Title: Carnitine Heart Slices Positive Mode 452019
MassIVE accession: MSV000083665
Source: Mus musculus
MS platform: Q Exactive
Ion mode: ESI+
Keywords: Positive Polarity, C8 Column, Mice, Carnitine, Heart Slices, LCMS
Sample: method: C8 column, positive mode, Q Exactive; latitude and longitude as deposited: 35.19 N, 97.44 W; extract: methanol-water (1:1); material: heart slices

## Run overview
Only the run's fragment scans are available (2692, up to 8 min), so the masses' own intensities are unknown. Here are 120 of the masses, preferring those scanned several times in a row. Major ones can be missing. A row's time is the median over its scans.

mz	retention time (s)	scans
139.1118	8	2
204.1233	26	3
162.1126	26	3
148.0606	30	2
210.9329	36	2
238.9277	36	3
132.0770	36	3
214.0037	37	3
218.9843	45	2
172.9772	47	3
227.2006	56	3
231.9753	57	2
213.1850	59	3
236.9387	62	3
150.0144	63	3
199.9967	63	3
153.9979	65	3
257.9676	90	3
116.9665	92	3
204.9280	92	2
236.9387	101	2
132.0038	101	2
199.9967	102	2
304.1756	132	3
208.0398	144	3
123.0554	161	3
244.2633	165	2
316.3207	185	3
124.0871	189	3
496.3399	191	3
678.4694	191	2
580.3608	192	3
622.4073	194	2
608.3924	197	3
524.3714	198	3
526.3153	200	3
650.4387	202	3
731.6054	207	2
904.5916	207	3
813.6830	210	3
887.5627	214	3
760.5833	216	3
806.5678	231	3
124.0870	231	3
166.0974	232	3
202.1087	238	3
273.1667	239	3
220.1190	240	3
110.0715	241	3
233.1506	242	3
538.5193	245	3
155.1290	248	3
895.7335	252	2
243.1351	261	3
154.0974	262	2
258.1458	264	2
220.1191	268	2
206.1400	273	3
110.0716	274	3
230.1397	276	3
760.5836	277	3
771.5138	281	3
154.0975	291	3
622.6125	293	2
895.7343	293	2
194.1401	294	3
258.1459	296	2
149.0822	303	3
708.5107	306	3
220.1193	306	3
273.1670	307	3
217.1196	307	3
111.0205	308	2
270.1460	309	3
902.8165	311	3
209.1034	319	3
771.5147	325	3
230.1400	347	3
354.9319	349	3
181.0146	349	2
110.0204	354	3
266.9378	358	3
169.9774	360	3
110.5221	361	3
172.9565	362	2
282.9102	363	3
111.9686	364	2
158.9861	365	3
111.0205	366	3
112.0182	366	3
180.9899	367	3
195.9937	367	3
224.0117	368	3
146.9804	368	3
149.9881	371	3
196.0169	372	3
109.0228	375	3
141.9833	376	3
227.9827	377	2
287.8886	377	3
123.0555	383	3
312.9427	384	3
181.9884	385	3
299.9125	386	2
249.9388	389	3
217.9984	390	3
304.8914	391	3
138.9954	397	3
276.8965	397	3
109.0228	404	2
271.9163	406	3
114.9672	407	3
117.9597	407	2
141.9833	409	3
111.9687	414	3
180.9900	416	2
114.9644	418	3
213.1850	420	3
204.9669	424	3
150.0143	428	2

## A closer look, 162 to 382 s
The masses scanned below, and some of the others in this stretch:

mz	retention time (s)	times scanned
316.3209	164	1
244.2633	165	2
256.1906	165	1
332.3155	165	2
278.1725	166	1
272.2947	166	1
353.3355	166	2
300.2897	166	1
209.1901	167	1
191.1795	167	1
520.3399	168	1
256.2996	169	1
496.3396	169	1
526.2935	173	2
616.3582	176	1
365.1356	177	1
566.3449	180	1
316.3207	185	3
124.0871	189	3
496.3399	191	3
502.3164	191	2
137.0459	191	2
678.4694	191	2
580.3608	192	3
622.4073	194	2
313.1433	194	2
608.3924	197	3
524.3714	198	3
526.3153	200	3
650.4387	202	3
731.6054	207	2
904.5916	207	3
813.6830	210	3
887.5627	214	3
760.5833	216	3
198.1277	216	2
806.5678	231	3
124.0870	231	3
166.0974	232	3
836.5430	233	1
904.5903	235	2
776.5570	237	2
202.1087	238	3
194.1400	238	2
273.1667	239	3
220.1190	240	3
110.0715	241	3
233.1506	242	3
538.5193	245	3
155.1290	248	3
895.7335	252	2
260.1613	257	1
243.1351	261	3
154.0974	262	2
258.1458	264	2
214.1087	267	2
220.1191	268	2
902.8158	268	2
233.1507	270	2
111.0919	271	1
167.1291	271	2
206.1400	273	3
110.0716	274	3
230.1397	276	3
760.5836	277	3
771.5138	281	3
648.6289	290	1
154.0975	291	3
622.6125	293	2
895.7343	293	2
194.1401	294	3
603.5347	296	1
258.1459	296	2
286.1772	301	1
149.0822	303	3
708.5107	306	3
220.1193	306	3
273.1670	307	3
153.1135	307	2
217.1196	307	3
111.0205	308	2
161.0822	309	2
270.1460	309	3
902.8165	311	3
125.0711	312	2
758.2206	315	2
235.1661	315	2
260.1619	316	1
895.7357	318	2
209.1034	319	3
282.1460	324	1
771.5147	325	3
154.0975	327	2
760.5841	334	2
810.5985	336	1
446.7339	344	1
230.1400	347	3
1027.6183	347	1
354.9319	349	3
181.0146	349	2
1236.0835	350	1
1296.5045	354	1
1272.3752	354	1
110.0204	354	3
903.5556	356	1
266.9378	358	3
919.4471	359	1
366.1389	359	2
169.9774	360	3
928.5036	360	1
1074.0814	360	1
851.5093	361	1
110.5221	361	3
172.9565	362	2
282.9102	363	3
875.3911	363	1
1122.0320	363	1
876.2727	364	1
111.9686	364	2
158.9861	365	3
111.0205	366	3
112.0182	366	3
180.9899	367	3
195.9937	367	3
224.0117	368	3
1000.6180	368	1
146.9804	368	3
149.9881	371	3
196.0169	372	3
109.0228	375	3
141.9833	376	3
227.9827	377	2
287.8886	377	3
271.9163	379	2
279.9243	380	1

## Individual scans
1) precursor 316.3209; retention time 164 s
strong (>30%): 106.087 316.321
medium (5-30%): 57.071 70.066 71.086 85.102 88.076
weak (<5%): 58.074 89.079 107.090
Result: The ion is C19H42NO2+.
Assigned peaks: 57.071 C4H9+; 71.086 C5H11+; 85.102 C6H13+; 316.321 precursor

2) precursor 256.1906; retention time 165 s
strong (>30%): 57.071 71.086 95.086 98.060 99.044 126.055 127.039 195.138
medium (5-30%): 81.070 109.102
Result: The ion is C14H26NO3+.
Assigned peaks: 57.071 C4H9+ loss of C10H17NO3; 71.086 C5H11+ loss of C9H15NO3; 81.070 C6H9+ loss of C8H17NO3; 95.086 C7H11+ loss of C7H15NO3; 98.060 C5H8NO+ loss of C9H18O2; 99.044 C5H7O2+ loss of C9H19NO; 109.102 C8H13+ loss of C6H13NO3; 126.055 C6H8NO2+ loss of C8H18O; 127.039 C6H7O3+ loss of C8H19N; 195.138 C12H19O2+ loss of C2H7NO

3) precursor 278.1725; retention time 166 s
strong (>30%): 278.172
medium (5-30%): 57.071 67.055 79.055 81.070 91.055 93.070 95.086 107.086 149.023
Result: The ion is C14H25NNaO3+. This ion alone may not settle the call.
Assigned peaks: 57.071 C4H9+; 67.055 C5H7+; 79.055 C6H7+ loss of C8H18NNaO3; 81.070 C6H9+ loss of C8H16NNaO3; 91.055 C7H7+; 93.070 C7H9+ loss of C7H16NNaO3; 95.086 C7H11+ loss of C7H14NNaO3; 107.086 C8H11+ loss of C6H14NNaO3; 278.172 precursor

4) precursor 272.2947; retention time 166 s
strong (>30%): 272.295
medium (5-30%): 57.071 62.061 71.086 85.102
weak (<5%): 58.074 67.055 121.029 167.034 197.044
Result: Ion C17H38NO+, likely [M+H]+ of C17H37NO; structure open.
Assigned peaks: 57.071 C4H9+; 62.061 C2H8NO+; 67.055 C5H7+; 71.086 C5H11+; 85.102 C6H13+ loss of C11H25NO; 272.295 precursor
Ranked candidates for C17H37NO [M+H]+: CCCCCCCCCCCCCC(C)NCCO (in silico), p=0.12; 2-pentadecoxyethanamine, CCCCCCCCCCCCCCCOCCN, p=0.10; none of these, p=0.78

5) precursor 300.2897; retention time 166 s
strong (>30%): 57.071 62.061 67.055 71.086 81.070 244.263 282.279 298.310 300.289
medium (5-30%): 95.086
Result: NAE 16:0, C18H37NO2, [M+H]+; N-acylethanolamine by its class-specific fragments. Branching and the place of the chain on the backbone are not determined.
Assigned peaks: 57.071 C4H9+; 62.061 C2H8NO+; 67.055 C5H7+; 71.086 C5H11+; 81.070 C6H9+; 95.086 C7H11+; 300.289 precursor

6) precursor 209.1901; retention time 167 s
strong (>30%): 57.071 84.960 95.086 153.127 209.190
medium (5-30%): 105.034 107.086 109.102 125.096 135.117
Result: The ion is C14H25O+.
Assigned peaks: 57.071 C4H9+ loss of C10H16O; 95.086 C7H11+ loss of C7H14O; 107.086 C8H11+ loss of C6H14O; 109.102 C8H13+ loss of C6H12O; 125.096 C8H13O+ loss of C6H12; 135.117 C10H15+ loss of C4H10O; 153.127 C10H17O+ loss of C4H8; 209.190 precursor

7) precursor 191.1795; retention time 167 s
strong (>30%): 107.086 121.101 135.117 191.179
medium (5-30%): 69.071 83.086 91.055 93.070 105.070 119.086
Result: The ion is C14H23+.
Assigned peaks: 69.071 C5H9+ loss of C9H14; 83.086 C6H11+ loss of C8H12; 91.055 C7H7+ loss of C7H16; 93.070 C7H9+ loss of C7H14; 105.070 C8H9+ loss of C6H14; 107.086 C8H11+ loss of C6H12; 119.086 C9H11+ loss of C5H12; 121.101 C9H13+ loss of C5H10; 135.117 C10H15+ loss of C4H8; 191.179 precursor

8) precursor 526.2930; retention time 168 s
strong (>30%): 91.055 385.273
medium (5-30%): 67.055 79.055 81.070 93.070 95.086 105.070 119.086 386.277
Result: Level 3: LPE 22:6 | C27H44NO7P | [M+H]+.
Assigned peaks: 67.055 C5H7+; 79.055 C6H7+; 81.070 C6H9+; 91.055 C7H7+; 93.070 C7H9+; 95.086 C7H11+; 105.070 C8H9+; 119.086 C9H11+

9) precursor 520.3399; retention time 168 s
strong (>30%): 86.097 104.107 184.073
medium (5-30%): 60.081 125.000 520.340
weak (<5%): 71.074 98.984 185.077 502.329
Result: lysophosphatidylcholine; LPC 18:2; C26H50NO7P; [M+H]+.
Assigned peaks: 60.081 C3H10N+; 86.097 C5H12N+; 104.107 C5H14NO+; 125.000 C2H6O4P+; 184.073 C5H15NO4P+; 520.340 precursor

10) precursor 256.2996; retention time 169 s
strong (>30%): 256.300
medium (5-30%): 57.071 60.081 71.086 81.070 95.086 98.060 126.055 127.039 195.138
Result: The ion is C17H38N+.
Assigned peaks: 57.071 C4H9+ loss of C13H29N; 71.086 C5H11+ loss of C12H27N; 256.300 precursor

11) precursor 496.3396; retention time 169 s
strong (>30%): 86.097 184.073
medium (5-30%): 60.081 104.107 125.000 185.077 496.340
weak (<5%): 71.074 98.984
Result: Level 3: LPC 16:0 | C24H50NO7P | [M+H]+.
Assigned peaks: 60.081 C3H10N+; 86.097 C5H12N+; 104.107 C5H14NO+; 125.000 C2H6O4P+; 184.073 C5H15NO4P+; 496.340 precursor

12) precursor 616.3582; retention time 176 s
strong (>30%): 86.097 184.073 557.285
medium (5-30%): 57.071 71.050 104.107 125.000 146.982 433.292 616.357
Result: The ion is C29H56NNaO9P+. Class: Glycerophospholipids.
Assigned peaks: 57.071 C4H9+; 71.050 C4H7O+; 86.097 C5H12N+; 104.107 C5H14NO+; 146.982 C2H5NaO4P+; 433.292 C24H42NaO5+ loss of C5H14NO4P; 557.285 C26H47NaO9P+ loss of C3H9N; 616.357 precursor

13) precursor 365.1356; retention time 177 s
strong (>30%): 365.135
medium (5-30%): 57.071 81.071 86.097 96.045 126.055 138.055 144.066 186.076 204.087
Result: Fragments with one fitting formula: 144.066 C6H10NO3+, 126.055 C6H8NO2+, 96.045 C5H6NO+, 86.097 C5H12N+, 81.071 C6H9+, 57.071 C4H9+. No formula scored well. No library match.

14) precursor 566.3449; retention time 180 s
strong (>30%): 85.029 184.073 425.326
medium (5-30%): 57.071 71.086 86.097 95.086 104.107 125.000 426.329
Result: The ion is C27H53NO9P+. Class: Glycerophospholipids.
Assigned peaks: 57.071 C4H9+; 71.086 C5H11+; 85.029 C4H5O2+; 86.097 C5H12N+; 95.086 C7H11+; 104.107 C5H14NO+; 125.000 C2H6O4P+; 184.073 C5H15NO4P+

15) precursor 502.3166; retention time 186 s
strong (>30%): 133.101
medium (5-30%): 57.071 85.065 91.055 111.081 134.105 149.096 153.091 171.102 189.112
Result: C29H40O6, [M+NH4]+: CCCc1ccc(C2OC(C(O)CO)C3OC(c4ccc(CCC)cc4)OC(CCC)C3O2)cc1 or an isomer (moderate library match). (Benzenoids > Benzene and substituted derivatives).
Assigned peaks: 85.065 C5H9O+; 91.055 C7H7+; 133.101 C10H13+; 149.096 C10H13O+; 153.091 C9H13O2+; 171.102 C9H15O3+; 189.112 C9H17O4+

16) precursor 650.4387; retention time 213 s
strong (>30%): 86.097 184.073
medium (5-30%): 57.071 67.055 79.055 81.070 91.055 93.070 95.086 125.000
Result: The ion is C33H65NO9P+. Class: Glycerophospholipids.
Assigned peaks: 57.071 C4H9+; 67.055 C5H7+; 79.055 C6H7+; 81.070 C6H9+; 86.097 C5H12N+; 91.055 C7H7+; 93.070 C7H9+; 95.086 C7H11+; 125.000 C2H6O4P+; 184.073 C5H15NO4P+

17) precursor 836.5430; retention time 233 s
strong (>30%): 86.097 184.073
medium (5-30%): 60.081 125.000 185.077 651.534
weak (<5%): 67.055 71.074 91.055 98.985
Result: Ion formula probably C46H79NO10P+. This spectrum alone may not be enough to confirm it.
Assigned peaks: 125.000 C2H6O4P+; 184.073 C5H15NO4P+

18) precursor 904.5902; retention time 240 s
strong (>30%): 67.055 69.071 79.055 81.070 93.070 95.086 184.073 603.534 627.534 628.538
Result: Ion formula probably C47H87NO13P+.
Assigned peaks: 67.055 C5H7+; 69.071 C5H9+; 79.055 C6H7+; 81.070 C6H9+; 93.070 C7H9+; 95.086 C7H11+; 184.073 C5H15NO4P+

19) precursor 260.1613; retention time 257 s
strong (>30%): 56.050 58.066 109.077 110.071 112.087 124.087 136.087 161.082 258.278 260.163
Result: Ion formula probably C12H18N7+. This ion alone may not settle the call.
Assigned peaks: 56.050 C3H6N+; 58.066 C3H8N+; 109.077 C6H9N2+ loss of C6H9N5; 110.071 C5H8N3+ loss of C7H10N4; 112.087 C5H10N3+ loss of C7H8N4; 124.087 C6H10N3+ loss of C6H8N4; 136.087 C7H10N3+ loss of C5H8N4; 161.082 C8H9N4+ loss of C4H9N3; 260.163 precursor

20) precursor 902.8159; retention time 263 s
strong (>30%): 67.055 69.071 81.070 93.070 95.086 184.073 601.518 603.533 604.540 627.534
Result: Level 4: C57H108NO6+.
Assigned peaks: 67.055 C5H7+; 69.071 C5H9+; 81.070 C6H9+; 93.070 C7H9+; 95.086 C7H11+

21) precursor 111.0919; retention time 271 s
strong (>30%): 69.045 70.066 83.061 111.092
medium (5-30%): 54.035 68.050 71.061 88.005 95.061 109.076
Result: The ion is C6H11N2+.
Assigned peaks: 54.035 C3H4N+ loss of C3H7N; 68.050 C4H6N+ loss of C2H5N; 69.045 C3H5N2+ loss of C3H6; 70.066 C4H8N+ loss of C2H3N; 71.061 C3H7N2+ loss of C3H4; 83.061 C4H7N2+ loss of C2H4; 95.061 C5H7N2+ loss of CH4; 111.092 precursor

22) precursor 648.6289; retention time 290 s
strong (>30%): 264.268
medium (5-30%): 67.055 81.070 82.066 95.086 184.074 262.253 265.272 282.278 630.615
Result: The ion is C42H82NO3+.

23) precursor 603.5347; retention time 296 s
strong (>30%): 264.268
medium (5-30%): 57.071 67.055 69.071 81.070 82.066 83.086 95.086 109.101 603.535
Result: The ion is C39H71O4+.
Assigned peaks: 57.071 C4H9+; 67.055 C5H7+; 69.071 C5H9+; 81.070 C6H9+; 83.086 C6H11+; 95.086 C7H11+; 109.101 C8H13+; 603.535 precursor

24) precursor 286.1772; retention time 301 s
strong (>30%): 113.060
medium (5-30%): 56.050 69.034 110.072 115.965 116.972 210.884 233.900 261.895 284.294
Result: Ion C13H24N3O4+, likely [M+H]+ of C13H23N3O4; structure open.
Assigned peaks: 56.050 C3H6N+; 69.034 C4H5O+; 110.072 C5H8N3+ loss of C8H16O4; 113.060 C6H9O2+ loss of C7H15N3O2

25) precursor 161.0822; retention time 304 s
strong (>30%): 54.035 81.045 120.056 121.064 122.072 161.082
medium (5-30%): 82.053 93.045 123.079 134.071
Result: The ion is C8H9N4+.
Assigned peaks: 54.035 C3H4N+ loss of C5H5N3; 81.045 C4H5N2+ loss of C4H4N2; 93.045 C5H5N2+ loss of C3H4N2; 120.056 C6H6N3+ loss of C2H3N; 121.064 C6H7N3+•; 122.072 C6H8N3+ loss of C2HN; 134.071 C7H8N3+ loss of HCN; 161.082 precursor

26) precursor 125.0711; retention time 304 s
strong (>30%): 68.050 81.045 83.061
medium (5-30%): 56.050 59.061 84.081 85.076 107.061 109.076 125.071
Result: The ion is C6H9N2O+.
Assigned peaks: 56.050 C3H6N+ loss of C3H3NO; 59.061 C2H7N2+ loss of C4H2O; 68.050 C4H6N+ loss of C2H3NO; 81.045 C4H5N2+ loss of C2H4O; 83.061 C4H7N2+ loss of C2H2O; 107.061 C6H7N2+ loss of H2O; 125.071 precursor

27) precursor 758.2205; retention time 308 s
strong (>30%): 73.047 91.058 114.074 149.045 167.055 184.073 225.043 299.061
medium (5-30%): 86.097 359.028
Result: Fragments with one fitting formula: 149.045 C5H9O5+, 86.097 C5H12N+. No formula scored well. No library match.

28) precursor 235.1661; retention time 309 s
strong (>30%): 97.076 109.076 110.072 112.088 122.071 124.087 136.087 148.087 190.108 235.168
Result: The ion is C11H19N6+. This ion alone may not settle the call.
Assigned peaks: 97.076 C5H9N2+ loss of C6H10N4; 109.076 C6H9N2+ loss of C5H10N4; 110.072 C5H8N3+ loss of C6H11N3; 112.088 C5H10N3+ loss of C6H9N3; 122.071 C6H8N3+ loss of C5H11N3; 124.087 C6H10N3+ loss of C5H9N3; 136.087 C7H10N3+ loss of C4H9N3; 148.087 C8H10N3+ loss of C3H9N3; 190.108 C9H12N5+ loss of C2H7N; 235.168 precursor

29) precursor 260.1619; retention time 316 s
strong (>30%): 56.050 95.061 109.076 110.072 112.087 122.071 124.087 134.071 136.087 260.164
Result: The ion is C12H18N7+. This ion alone may not settle the call.
Assigned peaks: 56.050 C3H6N+; 95.061 C5H7N2+ loss of C7H11N5; 109.076 C6H9N2+ loss of C6H9N5; 110.072 C5H8N3+ loss of C7H10N4; 112.087 C5H10N3+ loss of C7H8N4; 122.071 C6H8N3+ loss of C6H10N4; 124.087 C6H10N3+ loss of C6H8N4; 134.071 C7H8N3+ loss of C5H10N4; 136.087 C7H10N3+ loss of C5H8N4; 260.164 precursor

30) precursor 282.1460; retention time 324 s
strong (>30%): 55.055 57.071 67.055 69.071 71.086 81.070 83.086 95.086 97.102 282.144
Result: Fragments with one fitting formula: 97.102 C7H13+, 95.086 C7H11+, 83.086 C6H11+, 81.070 C6H9+, 71.086 C5H11+, 69.071 C5H9+, 67.055 C5H7+, 57.071 C4H9+, 55.055 C4H7+. Tentative formulas, best first: C11H25NO5P+ 0.33. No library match.

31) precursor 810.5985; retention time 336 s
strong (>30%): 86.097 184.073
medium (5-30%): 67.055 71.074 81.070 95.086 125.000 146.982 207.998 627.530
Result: Ion C46H85NO8P+, likely [M+H]+ of C46H84NO8P; structure open. Class: Glycerophospholipids.
Assigned peaks: 67.055 C5H7+; 81.070 C6H9+; 86.097 C5H12N+; 95.086 C7H11+; 125.000 C2H6O4P+; 184.073 C5H15NO4P+

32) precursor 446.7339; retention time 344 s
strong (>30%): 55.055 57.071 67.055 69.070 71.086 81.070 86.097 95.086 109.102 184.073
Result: Fragments with one fitting formula: 109.102 C8H13+, 95.086 C7H11+, 86.097 C5H12N+, 81.070 C6H9+, 71.086 C5H11+, 69.070 C5H9+, 67.055 C5H7+, 57.071 C4H9+, 55.055 C4H7+. No formula scored well. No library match.

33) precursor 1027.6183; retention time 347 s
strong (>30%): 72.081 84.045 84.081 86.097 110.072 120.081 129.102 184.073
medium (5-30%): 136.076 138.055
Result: Fragments with one fitting formula: 136.076 C8H10NO+, 120.081 C8H10N+, 110.072 C5H8N3+, 86.097 C5H12N+, 84.081 C5H10N+, 84.045 C4H6NO+, 72.081 C4H10N+. No formula scored well. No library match.

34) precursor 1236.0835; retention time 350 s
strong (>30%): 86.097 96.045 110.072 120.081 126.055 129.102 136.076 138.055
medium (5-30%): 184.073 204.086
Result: Fragments with one fitting formula: 126.055 C6H8NO2+, 120.081 C8H10N+, 110.072 C5H8N3+, 96.045 C5H6NO+, 86.097 C5H12N+. No formula scored well. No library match.

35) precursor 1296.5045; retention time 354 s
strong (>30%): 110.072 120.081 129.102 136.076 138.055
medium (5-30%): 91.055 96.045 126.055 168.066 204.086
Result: Fragments with one fitting formula: 136.076 C8H10NO+, 129.102 C6H13N2O+, 126.055 C6H8NO2+, 120.081 C8H10N+, 110.072 C5H8N3+, 96.045 C5H6NO+, 91.055 C7H7+. No formula scored well. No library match.

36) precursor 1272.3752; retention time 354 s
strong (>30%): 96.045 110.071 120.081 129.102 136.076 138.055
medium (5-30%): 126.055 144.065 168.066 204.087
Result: Fragments with one fitting formula: 168.066 C8H10NO3+, 129.102 C6H13N2O+, 126.055 C6H8NO2+, 120.081 C8H10N+, 110.071 C5H8N3+, 96.045 C5H6NO+. No formula scored well. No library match.

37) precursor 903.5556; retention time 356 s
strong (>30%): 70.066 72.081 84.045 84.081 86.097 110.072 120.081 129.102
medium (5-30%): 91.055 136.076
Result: Fragments with one fitting formula: 136.076 C8H10NO+, 129.102 C6H13N2O+, 120.081 C8H10N+, 110.072 C5H8N3+, 91.055 C7H7+, 86.097 C5H12N+, 84.081 C5H10N+, 84.045 C4H6NO+, 72.081 C4H10N+, 70.066 C4H8N+. No formula scored well. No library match.

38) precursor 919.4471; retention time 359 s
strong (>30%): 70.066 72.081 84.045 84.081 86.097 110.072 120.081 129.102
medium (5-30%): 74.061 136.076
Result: Fragments with one fitting formula: 136.076 C8H10NO+, 120.081 C8H10N+, 110.072 C5H8N3+, 86.097 C5H12N+, 84.081 C5H10N+, 84.045 C4H6NO+, 74.061 C3H8NO+, 72.081 C4H10N+, 70.066 C4H8N+. No formula scored well. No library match.

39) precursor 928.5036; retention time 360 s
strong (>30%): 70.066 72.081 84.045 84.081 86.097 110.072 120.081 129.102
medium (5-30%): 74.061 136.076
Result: Fragments with one fitting formula: 136.076 C8H10NO+, 129.102 C6H13N2O+, 120.081 C8H10N+, 110.072 C5H8N3+, 86.097 C5H12N+, 84.081 C5H10N+, 84.045 C4H6NO+, 74.061 C3H8NO+, 72.081 C4H10N+, 70.066 C4H8N+. No formula scored well. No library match.

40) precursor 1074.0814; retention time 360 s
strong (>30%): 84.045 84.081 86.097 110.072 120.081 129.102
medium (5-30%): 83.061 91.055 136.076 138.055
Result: Fragments with one fitting formula: 138.055 C7H8NO2+, 136.076 C8H10NO+, 129.102 C6H13N2O+, 120.081 C8H10N+, 110.072 C5H8N3+, 91.055 C7H7+, 86.097 C5H12N+, 84.081 C5H10N+, 84.045 C4H6NO+, 83.061 C4H7N2+. No formula scored well. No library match.

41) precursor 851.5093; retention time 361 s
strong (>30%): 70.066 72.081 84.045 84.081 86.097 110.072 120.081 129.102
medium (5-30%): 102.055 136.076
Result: Fragments with one fitting formula: 136.076 C8H10NO+, 129.102 C6H13N2O+, 120.081 C8H10N+, 110.072 C5H8N3+, 102.055 C4H8NO2+, 86.097 C5H12N+, 84.081 C5H10N+, 84.045 C4H6NO+, 72.081 C4H10N+, 70.066 C4H8N+. No formula scored well. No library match.

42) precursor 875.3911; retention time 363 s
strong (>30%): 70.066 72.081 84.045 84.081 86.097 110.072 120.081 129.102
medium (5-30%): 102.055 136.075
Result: Fragments with one fitting formula: 129.102 C6H13N2O+, 120.081 C8H10N+, 110.072 C5H8N3+, 102.055 C4H8NO2+, 86.097 C5H12N+, 84.081 C5H10N+, 84.045 C4H6NO+, 72.081 C4H10N+, 70.066 C4H8N+. No formula scored well. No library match.

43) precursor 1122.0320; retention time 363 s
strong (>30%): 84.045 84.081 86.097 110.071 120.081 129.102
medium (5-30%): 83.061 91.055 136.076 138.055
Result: Fragments with one fitting formula: 136.076 C8H10NO+, 120.081 C8H10N+, 110.071 C5H8N3+, 91.055 C7H7+, 86.097 C5H12N+, 84.081 C5H10N+, 84.045 C4H6NO+, 83.061 C4H7N2+. No formula scored well. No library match.

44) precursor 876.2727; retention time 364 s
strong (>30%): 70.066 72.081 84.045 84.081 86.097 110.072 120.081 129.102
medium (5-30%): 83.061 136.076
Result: Fragments with one fitting formula: 129.102 C6H13N2O+, 120.081 C8H10N+, 110.072 C5H8N3+, 86.097 C5H12N+, 84.081 C5H10N+, 84.045 C4H6NO+, 83.061 C4H7N2+, 72.081 C4H10N+, 70.066 C4H8N+. No formula scored well. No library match.

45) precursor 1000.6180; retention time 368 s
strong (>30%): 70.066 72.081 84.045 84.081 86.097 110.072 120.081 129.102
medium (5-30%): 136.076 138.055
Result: Fragments with one fitting formula: 129.102 C6H13N2O+, 120.081 C8H10N+, 110.072 C5H8N3+, 86.097 C5H12N+, 84.081 C5H10N+, 84.045 C4H6NO+, 72.081 C4H10N+, 70.066 C4H8N+. No formula scored well. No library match.

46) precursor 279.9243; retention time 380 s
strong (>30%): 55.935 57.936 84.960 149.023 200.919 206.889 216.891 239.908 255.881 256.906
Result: Reads as inorganic or metal-containing ion.

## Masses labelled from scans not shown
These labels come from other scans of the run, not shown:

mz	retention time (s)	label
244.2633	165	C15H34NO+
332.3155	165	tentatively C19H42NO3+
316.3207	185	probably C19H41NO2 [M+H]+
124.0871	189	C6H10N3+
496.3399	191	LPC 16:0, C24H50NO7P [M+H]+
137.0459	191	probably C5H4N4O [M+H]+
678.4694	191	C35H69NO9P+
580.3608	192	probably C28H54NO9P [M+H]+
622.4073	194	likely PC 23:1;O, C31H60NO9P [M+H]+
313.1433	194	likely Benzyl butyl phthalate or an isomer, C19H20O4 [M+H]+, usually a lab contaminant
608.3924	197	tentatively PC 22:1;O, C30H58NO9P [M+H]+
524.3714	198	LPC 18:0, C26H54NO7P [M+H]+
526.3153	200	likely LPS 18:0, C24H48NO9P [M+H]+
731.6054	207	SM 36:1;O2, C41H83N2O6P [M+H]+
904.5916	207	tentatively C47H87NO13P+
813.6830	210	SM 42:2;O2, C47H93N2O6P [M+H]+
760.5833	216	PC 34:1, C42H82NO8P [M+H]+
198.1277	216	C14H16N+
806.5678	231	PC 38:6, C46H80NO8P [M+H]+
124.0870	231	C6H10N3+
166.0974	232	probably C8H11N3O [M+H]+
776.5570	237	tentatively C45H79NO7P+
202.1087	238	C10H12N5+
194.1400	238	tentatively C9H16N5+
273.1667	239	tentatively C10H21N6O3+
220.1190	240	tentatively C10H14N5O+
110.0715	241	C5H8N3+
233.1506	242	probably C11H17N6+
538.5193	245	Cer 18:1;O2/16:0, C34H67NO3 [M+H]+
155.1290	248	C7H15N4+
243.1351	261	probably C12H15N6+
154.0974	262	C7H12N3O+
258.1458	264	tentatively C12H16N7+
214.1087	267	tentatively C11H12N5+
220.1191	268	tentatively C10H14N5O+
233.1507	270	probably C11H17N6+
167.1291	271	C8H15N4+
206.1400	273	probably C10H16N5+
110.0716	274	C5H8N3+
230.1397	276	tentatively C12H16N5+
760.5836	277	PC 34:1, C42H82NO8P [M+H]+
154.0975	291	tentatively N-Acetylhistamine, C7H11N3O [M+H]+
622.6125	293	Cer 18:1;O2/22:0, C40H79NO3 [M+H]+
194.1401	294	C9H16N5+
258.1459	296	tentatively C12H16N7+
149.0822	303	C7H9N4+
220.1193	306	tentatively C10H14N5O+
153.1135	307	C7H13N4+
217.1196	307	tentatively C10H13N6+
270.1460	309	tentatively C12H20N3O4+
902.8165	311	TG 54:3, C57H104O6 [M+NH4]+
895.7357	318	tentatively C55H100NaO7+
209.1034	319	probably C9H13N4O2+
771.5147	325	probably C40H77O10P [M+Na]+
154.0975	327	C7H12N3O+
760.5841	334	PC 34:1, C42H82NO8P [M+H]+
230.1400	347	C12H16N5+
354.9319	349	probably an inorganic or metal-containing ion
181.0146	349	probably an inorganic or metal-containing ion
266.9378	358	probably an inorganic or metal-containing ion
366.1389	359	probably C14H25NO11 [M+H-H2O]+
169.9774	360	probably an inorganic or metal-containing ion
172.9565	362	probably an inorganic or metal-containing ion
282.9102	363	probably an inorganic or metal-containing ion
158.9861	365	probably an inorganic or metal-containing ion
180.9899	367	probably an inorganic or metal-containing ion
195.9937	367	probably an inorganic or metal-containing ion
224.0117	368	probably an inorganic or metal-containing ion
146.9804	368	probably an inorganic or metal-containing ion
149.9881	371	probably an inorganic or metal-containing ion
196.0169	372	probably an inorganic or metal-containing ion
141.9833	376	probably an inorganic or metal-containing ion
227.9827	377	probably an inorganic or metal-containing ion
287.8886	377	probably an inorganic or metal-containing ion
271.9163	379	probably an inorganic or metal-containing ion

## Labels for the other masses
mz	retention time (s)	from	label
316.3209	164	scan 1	C19H42NO2+
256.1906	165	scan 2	C14H26NO3+
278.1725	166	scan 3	probably C14H25NNaO3+
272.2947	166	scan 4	probably C17H37NO [M+H]+
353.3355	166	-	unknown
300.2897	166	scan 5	NAE 16:0, C18H37NO2 [M+H]+
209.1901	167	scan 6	C14H25O+
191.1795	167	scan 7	C14H23+
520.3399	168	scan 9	LPC 18:2, C26H50NO7P [M+H]+
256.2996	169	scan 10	C17H38N+
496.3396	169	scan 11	LPC 16:0, C24H50NO7P [M+H]+
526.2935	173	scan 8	LPE 22:6, C27H44NO7P [M+H]+
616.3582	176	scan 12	C29H56NNaO9P+
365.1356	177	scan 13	unknown
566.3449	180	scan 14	C27H53NO9P+
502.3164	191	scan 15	tentatively CCCc1ccc(C2OC(C(O)CO)C3OC(c4ccc(CCC)cc4)OC(CCC)C3O2)cc1 or an isomer, C29H40O6 [M+NH4]+
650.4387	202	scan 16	C33H65NO9P+
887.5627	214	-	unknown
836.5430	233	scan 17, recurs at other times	tentatively C46H79NO10P+ (perhaps background, or a peak's tail)
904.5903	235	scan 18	tentatively C47H87NO13P+
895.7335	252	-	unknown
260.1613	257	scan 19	tentatively C12H18N7+
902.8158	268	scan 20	C57H108NO6+
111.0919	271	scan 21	C6H11N2+
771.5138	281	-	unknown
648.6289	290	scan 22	probably C42H82NO3+
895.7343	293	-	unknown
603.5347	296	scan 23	C39H71O4+
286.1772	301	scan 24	probably C13H23N3O4 [M+H]+
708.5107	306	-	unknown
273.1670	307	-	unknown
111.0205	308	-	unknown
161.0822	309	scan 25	C8H9N4+
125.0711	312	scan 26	C6H9N2O+
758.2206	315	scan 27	unknown
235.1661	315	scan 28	probably C11H19N6+
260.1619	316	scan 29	probably C12H18N7+
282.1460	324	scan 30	unknown
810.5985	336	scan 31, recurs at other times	probably C46H84NO8P [M+H]+ (perhaps background, or a peak's tail)
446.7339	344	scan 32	unknown
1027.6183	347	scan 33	unknown
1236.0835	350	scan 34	unknown
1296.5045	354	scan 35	unknown
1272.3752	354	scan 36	unknown
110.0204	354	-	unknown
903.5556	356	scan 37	unknown
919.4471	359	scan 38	unknown
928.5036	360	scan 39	unknown
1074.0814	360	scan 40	unknown
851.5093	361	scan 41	unknown
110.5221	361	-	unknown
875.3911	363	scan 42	unknown
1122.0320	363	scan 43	unknown
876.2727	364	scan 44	unknown
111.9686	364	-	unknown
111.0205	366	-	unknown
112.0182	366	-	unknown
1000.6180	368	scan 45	unknown
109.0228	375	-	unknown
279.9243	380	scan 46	probably an inorganic or metal-containing ion